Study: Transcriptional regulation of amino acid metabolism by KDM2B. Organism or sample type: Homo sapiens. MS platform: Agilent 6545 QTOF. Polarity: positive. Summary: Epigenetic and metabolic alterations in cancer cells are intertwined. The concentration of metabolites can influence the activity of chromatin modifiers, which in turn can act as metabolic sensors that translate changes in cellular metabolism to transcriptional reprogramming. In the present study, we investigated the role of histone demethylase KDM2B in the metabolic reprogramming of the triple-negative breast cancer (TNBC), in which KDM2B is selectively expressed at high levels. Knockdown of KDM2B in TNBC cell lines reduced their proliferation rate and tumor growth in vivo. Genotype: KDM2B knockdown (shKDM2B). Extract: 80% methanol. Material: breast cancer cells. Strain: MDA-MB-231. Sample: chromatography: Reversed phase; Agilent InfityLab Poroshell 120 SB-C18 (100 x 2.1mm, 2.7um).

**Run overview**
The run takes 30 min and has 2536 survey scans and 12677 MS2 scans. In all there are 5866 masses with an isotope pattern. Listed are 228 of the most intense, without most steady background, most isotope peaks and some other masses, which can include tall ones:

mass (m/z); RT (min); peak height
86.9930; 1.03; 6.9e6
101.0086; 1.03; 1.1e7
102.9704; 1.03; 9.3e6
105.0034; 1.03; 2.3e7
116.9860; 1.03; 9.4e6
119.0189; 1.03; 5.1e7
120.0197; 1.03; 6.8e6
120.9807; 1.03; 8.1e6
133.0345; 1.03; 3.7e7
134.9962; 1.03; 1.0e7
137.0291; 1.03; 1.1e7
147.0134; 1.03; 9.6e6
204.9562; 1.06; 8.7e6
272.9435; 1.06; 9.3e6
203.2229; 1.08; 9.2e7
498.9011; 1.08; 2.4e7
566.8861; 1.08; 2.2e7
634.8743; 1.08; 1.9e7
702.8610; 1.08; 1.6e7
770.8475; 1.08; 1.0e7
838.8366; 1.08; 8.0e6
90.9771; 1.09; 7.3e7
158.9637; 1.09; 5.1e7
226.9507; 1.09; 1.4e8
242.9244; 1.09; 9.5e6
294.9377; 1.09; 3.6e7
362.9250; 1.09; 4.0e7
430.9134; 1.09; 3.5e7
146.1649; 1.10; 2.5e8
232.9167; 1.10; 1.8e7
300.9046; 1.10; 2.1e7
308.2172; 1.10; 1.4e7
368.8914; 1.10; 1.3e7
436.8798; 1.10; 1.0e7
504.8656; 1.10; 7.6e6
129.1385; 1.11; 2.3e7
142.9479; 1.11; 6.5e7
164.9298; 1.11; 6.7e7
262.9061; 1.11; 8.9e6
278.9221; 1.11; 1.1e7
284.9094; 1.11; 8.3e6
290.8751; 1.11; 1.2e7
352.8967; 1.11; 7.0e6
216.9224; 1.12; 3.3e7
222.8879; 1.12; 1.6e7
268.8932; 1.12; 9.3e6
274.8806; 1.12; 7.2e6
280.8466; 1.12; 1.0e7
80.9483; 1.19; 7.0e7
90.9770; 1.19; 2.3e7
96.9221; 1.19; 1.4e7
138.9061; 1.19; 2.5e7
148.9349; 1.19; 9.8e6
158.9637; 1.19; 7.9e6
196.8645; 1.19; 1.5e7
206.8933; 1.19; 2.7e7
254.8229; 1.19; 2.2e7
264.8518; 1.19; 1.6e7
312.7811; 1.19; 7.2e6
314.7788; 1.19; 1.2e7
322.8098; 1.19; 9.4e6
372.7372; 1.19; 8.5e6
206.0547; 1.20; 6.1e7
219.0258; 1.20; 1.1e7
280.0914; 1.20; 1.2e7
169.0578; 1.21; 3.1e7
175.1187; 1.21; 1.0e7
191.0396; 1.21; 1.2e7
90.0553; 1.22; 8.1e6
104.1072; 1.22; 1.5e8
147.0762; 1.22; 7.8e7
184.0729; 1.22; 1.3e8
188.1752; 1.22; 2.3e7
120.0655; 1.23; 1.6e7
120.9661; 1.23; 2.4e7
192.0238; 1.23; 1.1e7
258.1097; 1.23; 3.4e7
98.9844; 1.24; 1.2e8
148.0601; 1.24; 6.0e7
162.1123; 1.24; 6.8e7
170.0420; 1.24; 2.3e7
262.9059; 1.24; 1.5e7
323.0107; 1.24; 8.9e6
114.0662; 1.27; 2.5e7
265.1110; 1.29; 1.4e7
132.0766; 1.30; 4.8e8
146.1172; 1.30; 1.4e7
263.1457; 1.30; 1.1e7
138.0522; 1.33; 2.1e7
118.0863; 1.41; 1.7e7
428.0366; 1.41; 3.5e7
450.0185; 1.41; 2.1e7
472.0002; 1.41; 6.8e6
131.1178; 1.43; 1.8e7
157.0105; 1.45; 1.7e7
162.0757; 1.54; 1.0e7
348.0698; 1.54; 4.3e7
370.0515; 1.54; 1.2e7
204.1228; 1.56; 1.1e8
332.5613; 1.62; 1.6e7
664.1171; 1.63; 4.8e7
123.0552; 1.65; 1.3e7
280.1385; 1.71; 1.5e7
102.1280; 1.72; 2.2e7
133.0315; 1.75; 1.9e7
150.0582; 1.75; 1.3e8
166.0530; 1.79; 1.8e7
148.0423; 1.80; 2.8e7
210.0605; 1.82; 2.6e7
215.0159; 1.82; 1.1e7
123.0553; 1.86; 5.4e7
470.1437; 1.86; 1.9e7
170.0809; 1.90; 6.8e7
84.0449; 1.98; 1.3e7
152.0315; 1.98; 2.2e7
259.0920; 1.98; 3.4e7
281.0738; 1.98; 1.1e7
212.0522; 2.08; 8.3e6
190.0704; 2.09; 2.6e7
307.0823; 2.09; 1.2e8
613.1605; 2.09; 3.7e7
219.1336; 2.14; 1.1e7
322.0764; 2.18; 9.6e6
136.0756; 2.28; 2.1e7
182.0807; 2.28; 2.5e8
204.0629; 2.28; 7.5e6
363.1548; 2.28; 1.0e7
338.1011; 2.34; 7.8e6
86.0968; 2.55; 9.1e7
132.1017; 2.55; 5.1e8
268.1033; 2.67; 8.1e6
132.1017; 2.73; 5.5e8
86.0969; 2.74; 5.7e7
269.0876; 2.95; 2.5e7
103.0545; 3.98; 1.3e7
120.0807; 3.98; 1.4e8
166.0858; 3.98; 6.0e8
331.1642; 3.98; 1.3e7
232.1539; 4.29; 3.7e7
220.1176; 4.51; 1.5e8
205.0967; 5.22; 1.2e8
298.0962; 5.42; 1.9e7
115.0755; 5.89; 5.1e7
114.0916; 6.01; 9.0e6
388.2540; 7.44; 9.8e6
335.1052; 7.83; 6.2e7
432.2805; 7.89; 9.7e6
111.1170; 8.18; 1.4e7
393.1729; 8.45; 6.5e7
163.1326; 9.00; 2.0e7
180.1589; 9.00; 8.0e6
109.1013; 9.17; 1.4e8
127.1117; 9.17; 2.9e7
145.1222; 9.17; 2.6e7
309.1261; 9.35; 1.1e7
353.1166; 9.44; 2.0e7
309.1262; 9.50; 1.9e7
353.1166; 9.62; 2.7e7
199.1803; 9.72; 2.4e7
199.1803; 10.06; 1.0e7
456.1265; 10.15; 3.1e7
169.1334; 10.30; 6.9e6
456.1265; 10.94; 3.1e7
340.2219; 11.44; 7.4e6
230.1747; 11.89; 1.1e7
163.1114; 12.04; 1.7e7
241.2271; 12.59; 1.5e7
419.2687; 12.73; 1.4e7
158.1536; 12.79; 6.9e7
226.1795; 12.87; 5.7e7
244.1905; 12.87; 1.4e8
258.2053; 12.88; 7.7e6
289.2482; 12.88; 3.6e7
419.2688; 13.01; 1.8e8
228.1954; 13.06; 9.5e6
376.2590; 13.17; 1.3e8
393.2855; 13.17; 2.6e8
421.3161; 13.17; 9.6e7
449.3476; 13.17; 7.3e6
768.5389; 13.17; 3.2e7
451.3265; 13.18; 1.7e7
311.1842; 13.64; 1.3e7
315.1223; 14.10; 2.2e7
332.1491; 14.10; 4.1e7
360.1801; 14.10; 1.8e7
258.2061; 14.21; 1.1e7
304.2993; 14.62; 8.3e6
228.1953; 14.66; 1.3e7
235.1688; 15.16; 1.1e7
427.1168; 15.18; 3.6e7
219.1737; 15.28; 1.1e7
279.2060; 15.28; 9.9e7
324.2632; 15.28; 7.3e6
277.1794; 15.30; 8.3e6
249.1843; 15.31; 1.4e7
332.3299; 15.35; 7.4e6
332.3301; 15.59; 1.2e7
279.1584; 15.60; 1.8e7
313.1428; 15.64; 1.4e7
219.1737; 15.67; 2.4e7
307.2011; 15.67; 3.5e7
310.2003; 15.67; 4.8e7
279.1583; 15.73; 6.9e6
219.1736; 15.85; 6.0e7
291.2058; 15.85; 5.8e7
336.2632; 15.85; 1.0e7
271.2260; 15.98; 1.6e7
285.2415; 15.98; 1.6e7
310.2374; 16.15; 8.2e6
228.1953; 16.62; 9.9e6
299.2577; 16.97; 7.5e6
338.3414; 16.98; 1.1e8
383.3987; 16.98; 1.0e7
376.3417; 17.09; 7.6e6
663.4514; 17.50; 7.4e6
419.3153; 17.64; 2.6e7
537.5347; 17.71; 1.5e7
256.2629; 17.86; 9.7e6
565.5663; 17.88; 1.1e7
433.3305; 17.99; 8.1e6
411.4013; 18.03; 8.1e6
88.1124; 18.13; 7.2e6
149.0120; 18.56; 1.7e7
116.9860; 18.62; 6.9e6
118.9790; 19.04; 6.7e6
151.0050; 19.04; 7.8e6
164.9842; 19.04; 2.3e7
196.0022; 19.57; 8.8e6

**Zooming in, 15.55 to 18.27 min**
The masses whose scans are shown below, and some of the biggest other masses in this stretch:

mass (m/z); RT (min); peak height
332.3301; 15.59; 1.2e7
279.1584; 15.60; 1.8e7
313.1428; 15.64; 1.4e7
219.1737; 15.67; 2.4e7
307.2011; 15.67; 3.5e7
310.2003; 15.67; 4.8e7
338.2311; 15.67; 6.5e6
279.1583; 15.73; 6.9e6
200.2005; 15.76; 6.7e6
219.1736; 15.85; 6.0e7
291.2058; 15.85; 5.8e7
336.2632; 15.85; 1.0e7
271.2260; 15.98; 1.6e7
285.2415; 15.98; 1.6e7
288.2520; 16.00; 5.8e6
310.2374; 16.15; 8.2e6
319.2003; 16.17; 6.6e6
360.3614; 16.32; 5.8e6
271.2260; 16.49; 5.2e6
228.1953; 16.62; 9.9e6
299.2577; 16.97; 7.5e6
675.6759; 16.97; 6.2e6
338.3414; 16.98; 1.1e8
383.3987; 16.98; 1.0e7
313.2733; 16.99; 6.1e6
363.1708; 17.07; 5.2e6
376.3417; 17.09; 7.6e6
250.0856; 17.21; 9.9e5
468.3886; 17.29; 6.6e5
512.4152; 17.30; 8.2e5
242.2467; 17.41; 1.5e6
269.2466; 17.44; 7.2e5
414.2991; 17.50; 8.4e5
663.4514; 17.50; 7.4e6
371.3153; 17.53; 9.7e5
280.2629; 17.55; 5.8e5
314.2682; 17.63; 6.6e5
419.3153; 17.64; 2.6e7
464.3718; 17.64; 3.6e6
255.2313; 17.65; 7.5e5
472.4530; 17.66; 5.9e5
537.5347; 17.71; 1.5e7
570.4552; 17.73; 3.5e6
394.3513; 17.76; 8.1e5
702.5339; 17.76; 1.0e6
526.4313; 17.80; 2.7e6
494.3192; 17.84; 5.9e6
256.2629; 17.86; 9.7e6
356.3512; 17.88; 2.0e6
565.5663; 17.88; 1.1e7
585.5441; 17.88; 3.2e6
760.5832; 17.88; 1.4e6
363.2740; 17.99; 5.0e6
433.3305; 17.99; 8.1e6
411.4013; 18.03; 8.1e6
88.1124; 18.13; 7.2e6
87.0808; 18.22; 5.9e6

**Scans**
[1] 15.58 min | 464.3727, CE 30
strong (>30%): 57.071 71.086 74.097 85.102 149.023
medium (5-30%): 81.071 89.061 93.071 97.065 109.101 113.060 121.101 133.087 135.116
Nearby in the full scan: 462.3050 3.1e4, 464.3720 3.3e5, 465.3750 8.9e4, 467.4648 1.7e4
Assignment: The ion is C28H50NO4+.
Peaks:
- 57.071 = C4H9+
- 71.086 = C5H11+
- 81.071 = C6H9+
- 85.102 = C6H13+
- 93.071 = C7H9+
- 97.065 = C6H9O+
- 109.101 = C8H13+
- 113.060 = C6H9O2+
- 121.101 = C9H13+
- 149.023 = C8H5O3+

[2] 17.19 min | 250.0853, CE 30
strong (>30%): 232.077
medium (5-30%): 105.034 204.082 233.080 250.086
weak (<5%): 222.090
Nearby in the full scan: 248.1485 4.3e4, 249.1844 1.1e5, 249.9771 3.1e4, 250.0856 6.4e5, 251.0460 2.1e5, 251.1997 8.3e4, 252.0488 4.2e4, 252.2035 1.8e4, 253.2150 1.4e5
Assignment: The ion is C16H12NO2+.
Peaks:
- 105.034 = C7H5O+ (C9H7NO lost)
- 204.082 = C15H10N+ (CH2O2 lost)
- 232.077 = C16H10NO+ (H2O lost)
- 250.086 = C16H12NO2+ (precursor)

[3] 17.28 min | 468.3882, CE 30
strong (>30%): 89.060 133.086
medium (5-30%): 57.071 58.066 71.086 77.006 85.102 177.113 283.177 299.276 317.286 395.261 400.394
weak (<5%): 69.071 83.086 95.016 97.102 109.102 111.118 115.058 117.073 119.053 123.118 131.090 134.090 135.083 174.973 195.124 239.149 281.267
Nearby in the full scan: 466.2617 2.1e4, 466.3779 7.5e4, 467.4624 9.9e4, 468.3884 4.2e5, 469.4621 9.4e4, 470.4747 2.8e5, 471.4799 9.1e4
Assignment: The ion is C24H54NO7+. Likely class: Organooxygen compounds.
Peaks:
- 57.071 = C4H9+
- 71.086 = C5H11+
- 83.086 = C6H11+
- 85.102 = C6H13+
- 109.102 = C8H13+
- 283.177 = C12H27O7+ (C12H27N lost)

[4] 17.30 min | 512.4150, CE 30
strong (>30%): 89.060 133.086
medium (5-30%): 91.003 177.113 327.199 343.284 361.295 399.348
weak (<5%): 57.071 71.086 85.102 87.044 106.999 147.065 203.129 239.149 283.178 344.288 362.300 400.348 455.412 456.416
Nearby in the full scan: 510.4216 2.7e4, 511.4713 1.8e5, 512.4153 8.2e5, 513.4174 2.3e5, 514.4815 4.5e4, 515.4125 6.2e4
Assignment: Ion C26H58NO8+, likely [M+NH4]+ of C26H54O8; structure open. Likely class: Organooxygen compounds.
Peaks:
- 57.071 = C4H9+
- 89.060 = C4H9O2+
- 91.003 = C2H3O4+
- 106.999 = C2H3O5+
- 133.086 = C6H13O3+
- 177.113 = C8H17O4+
- 399.348 = C24H47O4+

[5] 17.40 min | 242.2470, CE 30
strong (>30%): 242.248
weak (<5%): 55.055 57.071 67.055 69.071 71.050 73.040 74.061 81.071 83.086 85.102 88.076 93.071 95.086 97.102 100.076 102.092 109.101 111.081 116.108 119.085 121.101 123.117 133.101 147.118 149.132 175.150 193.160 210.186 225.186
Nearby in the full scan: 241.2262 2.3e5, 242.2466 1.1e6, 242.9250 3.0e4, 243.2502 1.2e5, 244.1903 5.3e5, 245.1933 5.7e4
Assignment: Ion C15H32NO+, likely [M+H]+ of C15H31NO; structure open.
Peaks:
- 55.055 = C4H7+ (C11H25NO lost)
- 57.071 = C4H9+ (C11H23NO lost)
- 67.055 = C5H7+
- 69.071 = C5H9+ (C10H23NO lost)
- 71.050 = C4H7O+ (C11H25N lost)
- 74.061 = C3H8NO+ (C12H24 lost)
- 81.071 = C6H9+
- 83.086 = C6H11+ (C9H21NO lost)
- 85.102 = C6H13+ (C9H19NO lost)
- 88.076 = C4H10NO+ (C11H22 lost)
- 93.071 = C7H9+
- 95.086 = C7H11+
- 97.102 = C7H13+ (C8H19NO lost)
- 100.076 = C5H10NO+ (C10H22 lost)
- 102.092 = C5H12NO+ (C10H20 lost)
- 109.101 = C8H13+
- 111.081 = C7H11O+
- 116.108 = C6H14NO+ (C9H18 lost)
- 121.101 = C9H13+
- 123.117 = C9H15+
- 242.248 = C15H32NO+ (precursor)

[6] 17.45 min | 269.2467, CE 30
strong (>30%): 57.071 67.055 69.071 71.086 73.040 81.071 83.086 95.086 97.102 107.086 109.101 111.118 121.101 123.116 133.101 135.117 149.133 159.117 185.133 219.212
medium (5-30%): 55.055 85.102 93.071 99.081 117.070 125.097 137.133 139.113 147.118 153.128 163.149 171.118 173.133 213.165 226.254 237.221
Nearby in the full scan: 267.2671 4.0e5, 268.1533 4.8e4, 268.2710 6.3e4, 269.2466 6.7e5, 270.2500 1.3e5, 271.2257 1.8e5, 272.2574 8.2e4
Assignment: The ion is C17H33O2+.
Peaks:
- 55.055 = C4H7+
- 57.071 = C4H9+
- 67.055 = C5H7+
- 69.071 = C5H9+
- 71.086 = C5H11+ (C12H22O2 lost)
- 81.071 = C6H9+ (C11H24O2 lost)
- 83.086 = C6H11+ (C11H22O2 lost)
- 85.102 = C6H13+ (C11H20O2 lost)
- 93.071 = C7H9+
- 95.086 = C7H11+ (C10H22O2 lost)
- 97.102 = C7H13+ (C10H20O2 lost)
- 99.081 = C6H11O+ (C11H22O lost)
- 107.086 = C8H11+
- 109.101 = C8H13+ (C9H20O2 lost)
- 111.118 = C8H15+ (C9H18O2 lost)
- 121.101 = C9H13+
- 123.116 = C9H15+ (C8H18O2 lost)
- 125.097 = C8H13O+ (C9H20O lost)
- 133.101 = C10H13+
- 135.117 = C10H15+
- 137.133 = C10H17+ (C7H16O2 lost)
- 139.113 = C9H15O+ (C8H18O lost)
- 147.118 = C11H15+
- 153.128 = C10H17O+ (C7H16O lost)
- 219.212 = C16H27+
- 237.221 = C16H29O+ (CH4O lost)

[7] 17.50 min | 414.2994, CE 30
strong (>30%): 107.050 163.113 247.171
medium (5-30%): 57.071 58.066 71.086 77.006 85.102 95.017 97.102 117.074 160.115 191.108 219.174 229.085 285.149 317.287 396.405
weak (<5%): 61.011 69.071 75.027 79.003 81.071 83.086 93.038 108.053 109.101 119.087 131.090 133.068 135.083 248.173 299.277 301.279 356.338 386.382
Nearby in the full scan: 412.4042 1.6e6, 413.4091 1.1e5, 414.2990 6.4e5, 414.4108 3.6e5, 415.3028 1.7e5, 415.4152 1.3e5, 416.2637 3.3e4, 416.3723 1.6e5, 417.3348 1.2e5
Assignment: Ion C26H40NO3+, likely [M+NH4]+ of C26H36O3; structure open.
Peaks:
- 57.071 = C4H9+
- 71.086 = C5H11+
- 83.086 = C6H11+
- 85.102 = C6H13+
- 97.102 = C7H13+
- 107.050 = C7H7O+
- 163.113 = C11H15O+
- 191.108 = C12H15O2+
- 247.171 = C16H23O2+ (C10H17NO lost)
- 285.149 = C18H21O3+ (C8H19N lost)

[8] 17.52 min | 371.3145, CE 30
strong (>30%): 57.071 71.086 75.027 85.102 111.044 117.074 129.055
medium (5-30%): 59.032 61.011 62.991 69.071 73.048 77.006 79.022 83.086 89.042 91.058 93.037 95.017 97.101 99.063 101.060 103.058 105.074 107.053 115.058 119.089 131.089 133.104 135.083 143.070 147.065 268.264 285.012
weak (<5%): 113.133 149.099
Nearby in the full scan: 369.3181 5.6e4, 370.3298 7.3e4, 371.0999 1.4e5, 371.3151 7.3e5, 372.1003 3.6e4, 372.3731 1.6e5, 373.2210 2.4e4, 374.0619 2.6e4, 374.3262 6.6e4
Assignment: Ion C22H43O4+, likely [M+H]+ of C22H42O4; structure open. Likely class: Fatty Acyls.
Peaks:
- 57.071 = C4H9+
- 69.071 = C5H9+
- 71.086 = C5H11+
- 83.086 = C6H11+
- 85.102 = C6H13+
- 97.101 = C7H13+
- 101.060 = C5H9O2+
- 111.044 = C6H7O2+
- 113.133 = C8H17+
- 129.055 = C6H9O3+
- 143.070 = C7H11O3+
- 147.065 = C6H11O4+
Chance of each structure for C22H42O4 [M+H]+:
- Di(2-ethylhexyl) adipate, CCCCC(CC)COC(=O)CCCCC(=O)OCC(CC)CCCC, p=14%
- Dioctyl adipate, CCCCCCCCOC(=O)CCCCC(=O)OCCCCCCCC, p=5%
- 6-O-(3-methylbutyl) 1-O-undecyl hexanedioate, CCCCCCCCCCCOC(=O)CCCCC(=O)OCCC(C)C, p=4%
- 6-(14-methylpentadecoxy)-6-oxohexanoic acid, CC(C)CCCCCCCCCCCCCOC(=O)CCCCC(=O)O, p=4%
- other, p=73%

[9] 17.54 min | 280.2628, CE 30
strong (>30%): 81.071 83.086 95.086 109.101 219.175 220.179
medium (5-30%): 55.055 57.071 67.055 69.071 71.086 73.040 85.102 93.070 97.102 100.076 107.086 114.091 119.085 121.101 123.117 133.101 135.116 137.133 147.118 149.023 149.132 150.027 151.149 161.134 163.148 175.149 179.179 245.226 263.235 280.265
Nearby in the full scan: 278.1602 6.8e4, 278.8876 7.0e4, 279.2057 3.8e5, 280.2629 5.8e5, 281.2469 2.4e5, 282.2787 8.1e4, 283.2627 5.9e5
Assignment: The ion is C18H34NO+. Likely class: Fatty Acyls.
Peaks:
- 55.055 = C4H7+
- 57.071 = C4H9+
- 67.055 = C5H7+
- 69.071 = C5H9+
- 71.086 = C5H11+
- 81.071 = C6H9+ (C12H25NO lost)
- 83.086 = C6H11+ (C12H23NO lost)
- 85.102 = C6H13+ (C12H21NO lost)
- 93.070 = C7H9+ (C11H25NO lost)
- 95.086 = C7H11+ (C11H23NO lost)
- 97.102 = C7H13+ (C11H21NO lost)
- 100.076 = C5H10NO+ (C13H24 lost)
- 107.086 = C8H11+ (C10H23NO lost)
- 109.101 = C8H13+ (C10H21NO lost)
- 114.091 = C6H12NO+ (C12H22 lost)
- 119.085 = C9H11+
- 121.101 = C9H13+ (C9H21NO lost)
- 123.117 = C9H15+ (C9H19NO lost)
- 133.101 = C10H13+
- 137.133 = C10H17+ (C8H17NO lost)
- 147.118 = C11H15+
- 149.132 = C11H17+ (C7H17NO lost)
- 151.149 = C11H19+ (C7H15NO lost)
- 163.148 = C12H19+ (C6H15NO lost)
- 280.265 = C18H34NO+ (precursor)

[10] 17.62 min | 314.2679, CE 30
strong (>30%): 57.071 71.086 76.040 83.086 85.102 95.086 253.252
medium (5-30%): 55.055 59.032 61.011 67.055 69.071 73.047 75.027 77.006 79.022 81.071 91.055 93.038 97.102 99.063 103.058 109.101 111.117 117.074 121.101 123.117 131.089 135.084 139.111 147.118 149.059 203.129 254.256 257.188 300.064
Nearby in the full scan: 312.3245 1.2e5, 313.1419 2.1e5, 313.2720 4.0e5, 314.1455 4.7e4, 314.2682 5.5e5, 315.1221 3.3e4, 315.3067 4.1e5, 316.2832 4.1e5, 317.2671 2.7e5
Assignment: Likely N-palmitoylglycine, CCCCCCCCCCCCCCCC(=O)NCC(=O)O or a close isomer (C18H35NO3, [M+H]+).
Peaks:
- 55.055 = C4H7+
- 57.071 = C4H9+
- 67.055 = C5H7+
- 69.071 = C5H9+
- 71.086 = C5H11+
- 76.040 = C2H6NO2+
- 81.071 = C6H9+
- 83.086 = C6H11+
- 85.102 = C6H13+
- 91.055 = C7H7+
- 95.086 = C7H11+
- 97.102 = C7H13+
- 109.101 = C8H13+
- 111.117 = C8H15+
- 121.101 = C9H13+
- 123.117 = C9H15+ (C9H21NO3 lost)
- 139.111 = C9H15O+ (C9H21NO2 lost)
- 147.118 = C11H15+

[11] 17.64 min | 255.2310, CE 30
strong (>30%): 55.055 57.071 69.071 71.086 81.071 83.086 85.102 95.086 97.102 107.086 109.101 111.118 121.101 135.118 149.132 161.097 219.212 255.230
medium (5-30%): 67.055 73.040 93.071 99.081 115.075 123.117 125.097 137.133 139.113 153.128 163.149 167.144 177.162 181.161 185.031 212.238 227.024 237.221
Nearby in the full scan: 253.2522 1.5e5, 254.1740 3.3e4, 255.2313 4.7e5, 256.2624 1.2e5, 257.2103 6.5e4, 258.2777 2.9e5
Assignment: Neutral losses: H2O to 237.221, 2 H2O to 219.212. Small ions: 167.144 C11H19O+, 153.128 C10H17O+, 137.133 C10H17+, 125.097 C8H13O+, 111.118 C8H15+, 109.101 C8H13+, 99.081 C6H11O+, 97.102 C7H13+, 95.086 C7H11+, 85.102 C6H13+, 83.086 C6H11+, 81.071 C6H9+, 71.086 C5H11+.

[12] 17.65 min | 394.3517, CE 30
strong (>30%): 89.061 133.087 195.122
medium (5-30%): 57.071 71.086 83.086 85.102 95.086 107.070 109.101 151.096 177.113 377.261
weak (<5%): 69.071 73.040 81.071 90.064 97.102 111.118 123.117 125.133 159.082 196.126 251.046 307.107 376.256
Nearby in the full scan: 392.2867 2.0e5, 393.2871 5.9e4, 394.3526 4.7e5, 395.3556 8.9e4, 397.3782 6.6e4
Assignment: Ion C21H48NO5+, likely [M+NH4]+ of C21H44O5; structure open. Likely class: Organooxygen compounds.
Peaks:
- 57.071 = C4H9+
- 69.071 = C5H9+
- 71.086 = C5H11+
- 83.086 = C6H11+
- 85.102 = C6H13+
- 95.086 = C7H11+
- 107.070 = C4H11O3+
- 109.101 = C8H13+
- 123.117 = C9H15+
Chance of each structure for C21H44O5 [M+NH4]+:
- 2-[2-[2-(2-tridecoxyethoxy)ethoxy]ethoxy]ethanol, CCCCCCCCCCCCCOCCOCCOCCOCCO, p=13%
- 2-[2-[2-(2-tridecan-7-yloxyethoxy)ethoxy]ethoxy]ethanol, CCCCCCC(CCCCCC)OCCOCCOCCOCCO, p=6%
- CCCCCCCCCCCC(C)OCCOCCOCCOCCO (in silico), p=4%
- other, p=77%

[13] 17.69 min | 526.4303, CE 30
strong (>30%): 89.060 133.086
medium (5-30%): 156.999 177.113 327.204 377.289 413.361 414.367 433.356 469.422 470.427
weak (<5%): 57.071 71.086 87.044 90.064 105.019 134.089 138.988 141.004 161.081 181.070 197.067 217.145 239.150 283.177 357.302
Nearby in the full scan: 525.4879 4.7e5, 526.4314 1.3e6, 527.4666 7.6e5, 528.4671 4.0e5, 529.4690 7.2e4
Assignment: Ion C27H60NO8+, likely [M+NH4]+ of C27H56O8; structure open. Likely class: Organooxygen compounds.
Chance of each structure for C27H56O8 [M+NH4]+:
- CCCCCCCCCCCCCOCCOCCOCCOCCOCCOCCOCCO, p=19%
- CCCCCCCCCCCC(C)OCCOCCOCCOCCOCCOCCOCCO (in silico), p=10%
- other, p=71%

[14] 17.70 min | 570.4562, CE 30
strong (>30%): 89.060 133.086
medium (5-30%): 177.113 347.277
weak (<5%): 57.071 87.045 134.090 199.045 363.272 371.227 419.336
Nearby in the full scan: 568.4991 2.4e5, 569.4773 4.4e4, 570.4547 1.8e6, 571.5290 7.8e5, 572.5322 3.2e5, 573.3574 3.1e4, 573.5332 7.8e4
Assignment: Ion C29H64NO9+, likely [M+NH4]+ of C29H60O9; structure open. Likely class: Organooxygen compounds.
Peaks:
- 89.060 = C4H9O2+
- 133.086 = C6H13O3+
- 177.113 = C8H17O4+
Chance of each structure for C29H60O9 [M+NH4]+:
- CCCCCCCCCCCC(C)OCCOCCOCCOCCOCCOCCOCCOCCO, p=26%
- CCCCCCCCCCCCCOCCOCCOCCOCCOCCOCCOCCOCCO, p=14%
- CCCCCCCCCCC(CC)OCCOCCOCCOCCOCCOCCOCCOCCO (in silico), p=4%
- CCCCCCC(CCCCCC)OCCOCCOCCOCCOCCOCCOCCOCCO (in silico), p=3%
- other, p=53%

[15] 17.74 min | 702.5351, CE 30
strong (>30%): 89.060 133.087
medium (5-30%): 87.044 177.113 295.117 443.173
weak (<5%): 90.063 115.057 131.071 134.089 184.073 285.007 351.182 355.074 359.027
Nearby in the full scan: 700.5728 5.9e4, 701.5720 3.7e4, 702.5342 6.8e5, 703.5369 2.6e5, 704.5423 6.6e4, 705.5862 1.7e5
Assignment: Ion C35H76NO12+, likely [M+NH4]+ of C35H72O12; structure open. Likely class: Organooxygen compounds.
Peaks:
- 87.044 = C4H7O2+
- 89.060 = C4H9O2+
- 133.087 = C6H13O3+
- 177.113 = C8H17O4+

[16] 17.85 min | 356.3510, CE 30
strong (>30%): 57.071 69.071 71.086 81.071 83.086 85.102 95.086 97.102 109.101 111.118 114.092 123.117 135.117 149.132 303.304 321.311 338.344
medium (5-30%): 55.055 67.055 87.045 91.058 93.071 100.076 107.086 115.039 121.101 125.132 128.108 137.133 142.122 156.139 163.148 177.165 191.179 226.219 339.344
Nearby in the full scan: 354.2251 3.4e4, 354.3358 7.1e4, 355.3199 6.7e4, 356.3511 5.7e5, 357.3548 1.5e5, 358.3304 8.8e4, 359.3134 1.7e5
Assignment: Ion C22H46NO2+, likely [M+H]+ of C22H45NO2; structure open. Likely class: Fatty Acyls.
Peaks:
- 55.055 = C4H7+
- 57.071 = C4H9+
- 67.055 = C5H7+
- 69.071 = C5H9+
- 71.086 = C5H11+
- 81.071 = C6H9+
- 83.086 = C6H11+
- 85.102 = C6H13+
- 87.045 = C4H7O2+
- 93.071 = C7H9+
- 95.086 = C7H11+
- 97.102 = C7H13+
- 100.076 = C5H10NO+
- 107.086 = C8H11+
- 109.101 = C8H13+
- 111.118 = C8H15+
- 114.092 = C6H12NO+
- 121.101 = C9H13+
- 123.117 = C9H15+
- 125.132 = C9H17+
- 128.108 = C7H14NO+
- 135.117 = C10H15+
- 137.133 = C10H17+
- 142.122 = C8H16NO+
- 149.132 = C11H17+
- 156.139 = C9H18NO+
- 163.148 = C12H19+
- 177.165 = C13H21+
- 338.344 = C22H44NO+ (H2O lost)

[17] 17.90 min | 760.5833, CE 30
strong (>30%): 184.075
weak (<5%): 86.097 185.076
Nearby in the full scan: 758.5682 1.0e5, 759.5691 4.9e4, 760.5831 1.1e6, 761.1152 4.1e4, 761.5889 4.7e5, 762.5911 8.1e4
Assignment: phosphatidylcholine; PC 34:1; C42H82NO8P; [M+H]+.
Peaks:
- 86.097 = C5H12N+
- 184.075 = C5H15NO4P+

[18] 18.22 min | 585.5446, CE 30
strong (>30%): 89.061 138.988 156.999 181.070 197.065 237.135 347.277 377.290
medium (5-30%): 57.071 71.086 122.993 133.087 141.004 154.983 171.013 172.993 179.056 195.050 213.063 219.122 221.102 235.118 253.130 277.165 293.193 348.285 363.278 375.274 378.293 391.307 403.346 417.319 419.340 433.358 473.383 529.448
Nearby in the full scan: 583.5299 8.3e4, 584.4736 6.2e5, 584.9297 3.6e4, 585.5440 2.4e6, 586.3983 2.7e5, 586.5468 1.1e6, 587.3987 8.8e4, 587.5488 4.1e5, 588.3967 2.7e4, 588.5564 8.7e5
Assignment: Small ions: 133.087 C6H13O3+, 89.061 C4H9O2+.

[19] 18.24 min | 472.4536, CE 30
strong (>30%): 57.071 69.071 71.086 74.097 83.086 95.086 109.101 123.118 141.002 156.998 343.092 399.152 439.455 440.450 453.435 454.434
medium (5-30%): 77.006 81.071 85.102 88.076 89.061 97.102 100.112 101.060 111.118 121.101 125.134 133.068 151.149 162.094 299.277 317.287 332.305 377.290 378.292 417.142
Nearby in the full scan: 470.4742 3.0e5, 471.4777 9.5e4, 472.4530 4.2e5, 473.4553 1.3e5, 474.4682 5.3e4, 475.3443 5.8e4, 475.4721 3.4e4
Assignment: Small ions: 151.149 C11H19+, 121.101 C9H13+, 111.118 C8H15+, 109.101 C8H13+, 101.060 C5H9O2+, 100.112 C6H14N+, 97.102 C7H13+, 95.086 C7H11+, 89.061 C4H9O2+, 88.076 C4H10NO+, 85.102 C6H13+, 83.086 C6H11+, 81.071 C6H9+, 74.097 C4H12N+, 71.086 C5H11+, 69.071 C5H9+.

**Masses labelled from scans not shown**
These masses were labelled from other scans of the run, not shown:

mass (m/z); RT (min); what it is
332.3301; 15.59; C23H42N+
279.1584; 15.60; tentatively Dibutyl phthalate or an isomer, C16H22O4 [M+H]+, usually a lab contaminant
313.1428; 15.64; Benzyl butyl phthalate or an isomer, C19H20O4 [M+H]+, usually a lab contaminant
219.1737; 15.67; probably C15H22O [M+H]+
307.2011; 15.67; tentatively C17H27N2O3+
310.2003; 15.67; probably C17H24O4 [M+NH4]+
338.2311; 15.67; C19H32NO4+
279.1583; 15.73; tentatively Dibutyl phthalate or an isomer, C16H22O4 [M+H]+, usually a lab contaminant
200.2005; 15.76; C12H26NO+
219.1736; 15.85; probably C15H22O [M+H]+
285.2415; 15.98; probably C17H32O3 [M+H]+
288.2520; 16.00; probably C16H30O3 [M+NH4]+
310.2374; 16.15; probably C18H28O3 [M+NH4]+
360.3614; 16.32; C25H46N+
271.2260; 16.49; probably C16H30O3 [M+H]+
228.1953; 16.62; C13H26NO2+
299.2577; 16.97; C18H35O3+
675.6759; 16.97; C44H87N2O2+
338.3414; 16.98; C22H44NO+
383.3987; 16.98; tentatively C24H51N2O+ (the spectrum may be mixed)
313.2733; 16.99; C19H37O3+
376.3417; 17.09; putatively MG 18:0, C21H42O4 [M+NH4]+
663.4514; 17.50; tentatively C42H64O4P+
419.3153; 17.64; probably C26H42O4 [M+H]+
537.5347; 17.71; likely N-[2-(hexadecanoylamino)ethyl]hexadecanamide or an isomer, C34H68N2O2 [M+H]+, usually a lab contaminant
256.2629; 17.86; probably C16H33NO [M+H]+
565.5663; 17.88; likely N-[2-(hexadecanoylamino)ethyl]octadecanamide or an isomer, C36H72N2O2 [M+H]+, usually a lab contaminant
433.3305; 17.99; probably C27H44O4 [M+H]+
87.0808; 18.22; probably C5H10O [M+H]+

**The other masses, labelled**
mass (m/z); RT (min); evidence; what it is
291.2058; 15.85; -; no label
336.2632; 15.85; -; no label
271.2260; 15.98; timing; probably [M+H]+ of the molecule that gives 288.2520 (C16H30O3)
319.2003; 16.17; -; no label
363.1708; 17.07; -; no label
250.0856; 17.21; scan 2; C16H12NO2+
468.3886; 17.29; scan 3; C24H54NO7+
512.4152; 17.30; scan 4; probably C26H54O8 [M+NH4]+, in a PEG-type series, so probably a contaminant
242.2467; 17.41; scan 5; probably C15H31NO [M+H]+
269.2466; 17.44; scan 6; C17H33O2+
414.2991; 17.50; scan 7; probably C26H36O3 [M+NH4]+
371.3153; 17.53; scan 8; probably C22H42O4 [M+H]+
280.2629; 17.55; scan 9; C18H34NO+
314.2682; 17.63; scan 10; likely N-palmitoylglycine or an isomer, C18H35NO3 [M+H]+
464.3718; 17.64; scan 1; C28H50NO4+
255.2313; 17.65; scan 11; no label
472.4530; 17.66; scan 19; no label
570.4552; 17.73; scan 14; probably C29H60O9 [M+NH4]+
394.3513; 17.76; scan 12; probably C21H44O5 [M+NH4]+
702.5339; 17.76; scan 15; probably C35H72O12 [M+NH4]+
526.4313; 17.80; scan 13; probably C27H56O8 [M+NH4]+
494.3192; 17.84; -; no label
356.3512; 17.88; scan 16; probably C22H45NO2 [M+H]+
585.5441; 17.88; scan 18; no label
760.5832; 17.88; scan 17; PC 34:1, C42H82NO8P [M+H]+
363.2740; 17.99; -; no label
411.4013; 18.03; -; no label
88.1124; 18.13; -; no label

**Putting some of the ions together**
- At 16.00 min, 2 masses probably come from one molecule, C16H30O3: 288.2520 [M+NH4]+ and 271.2260 [M+H]+.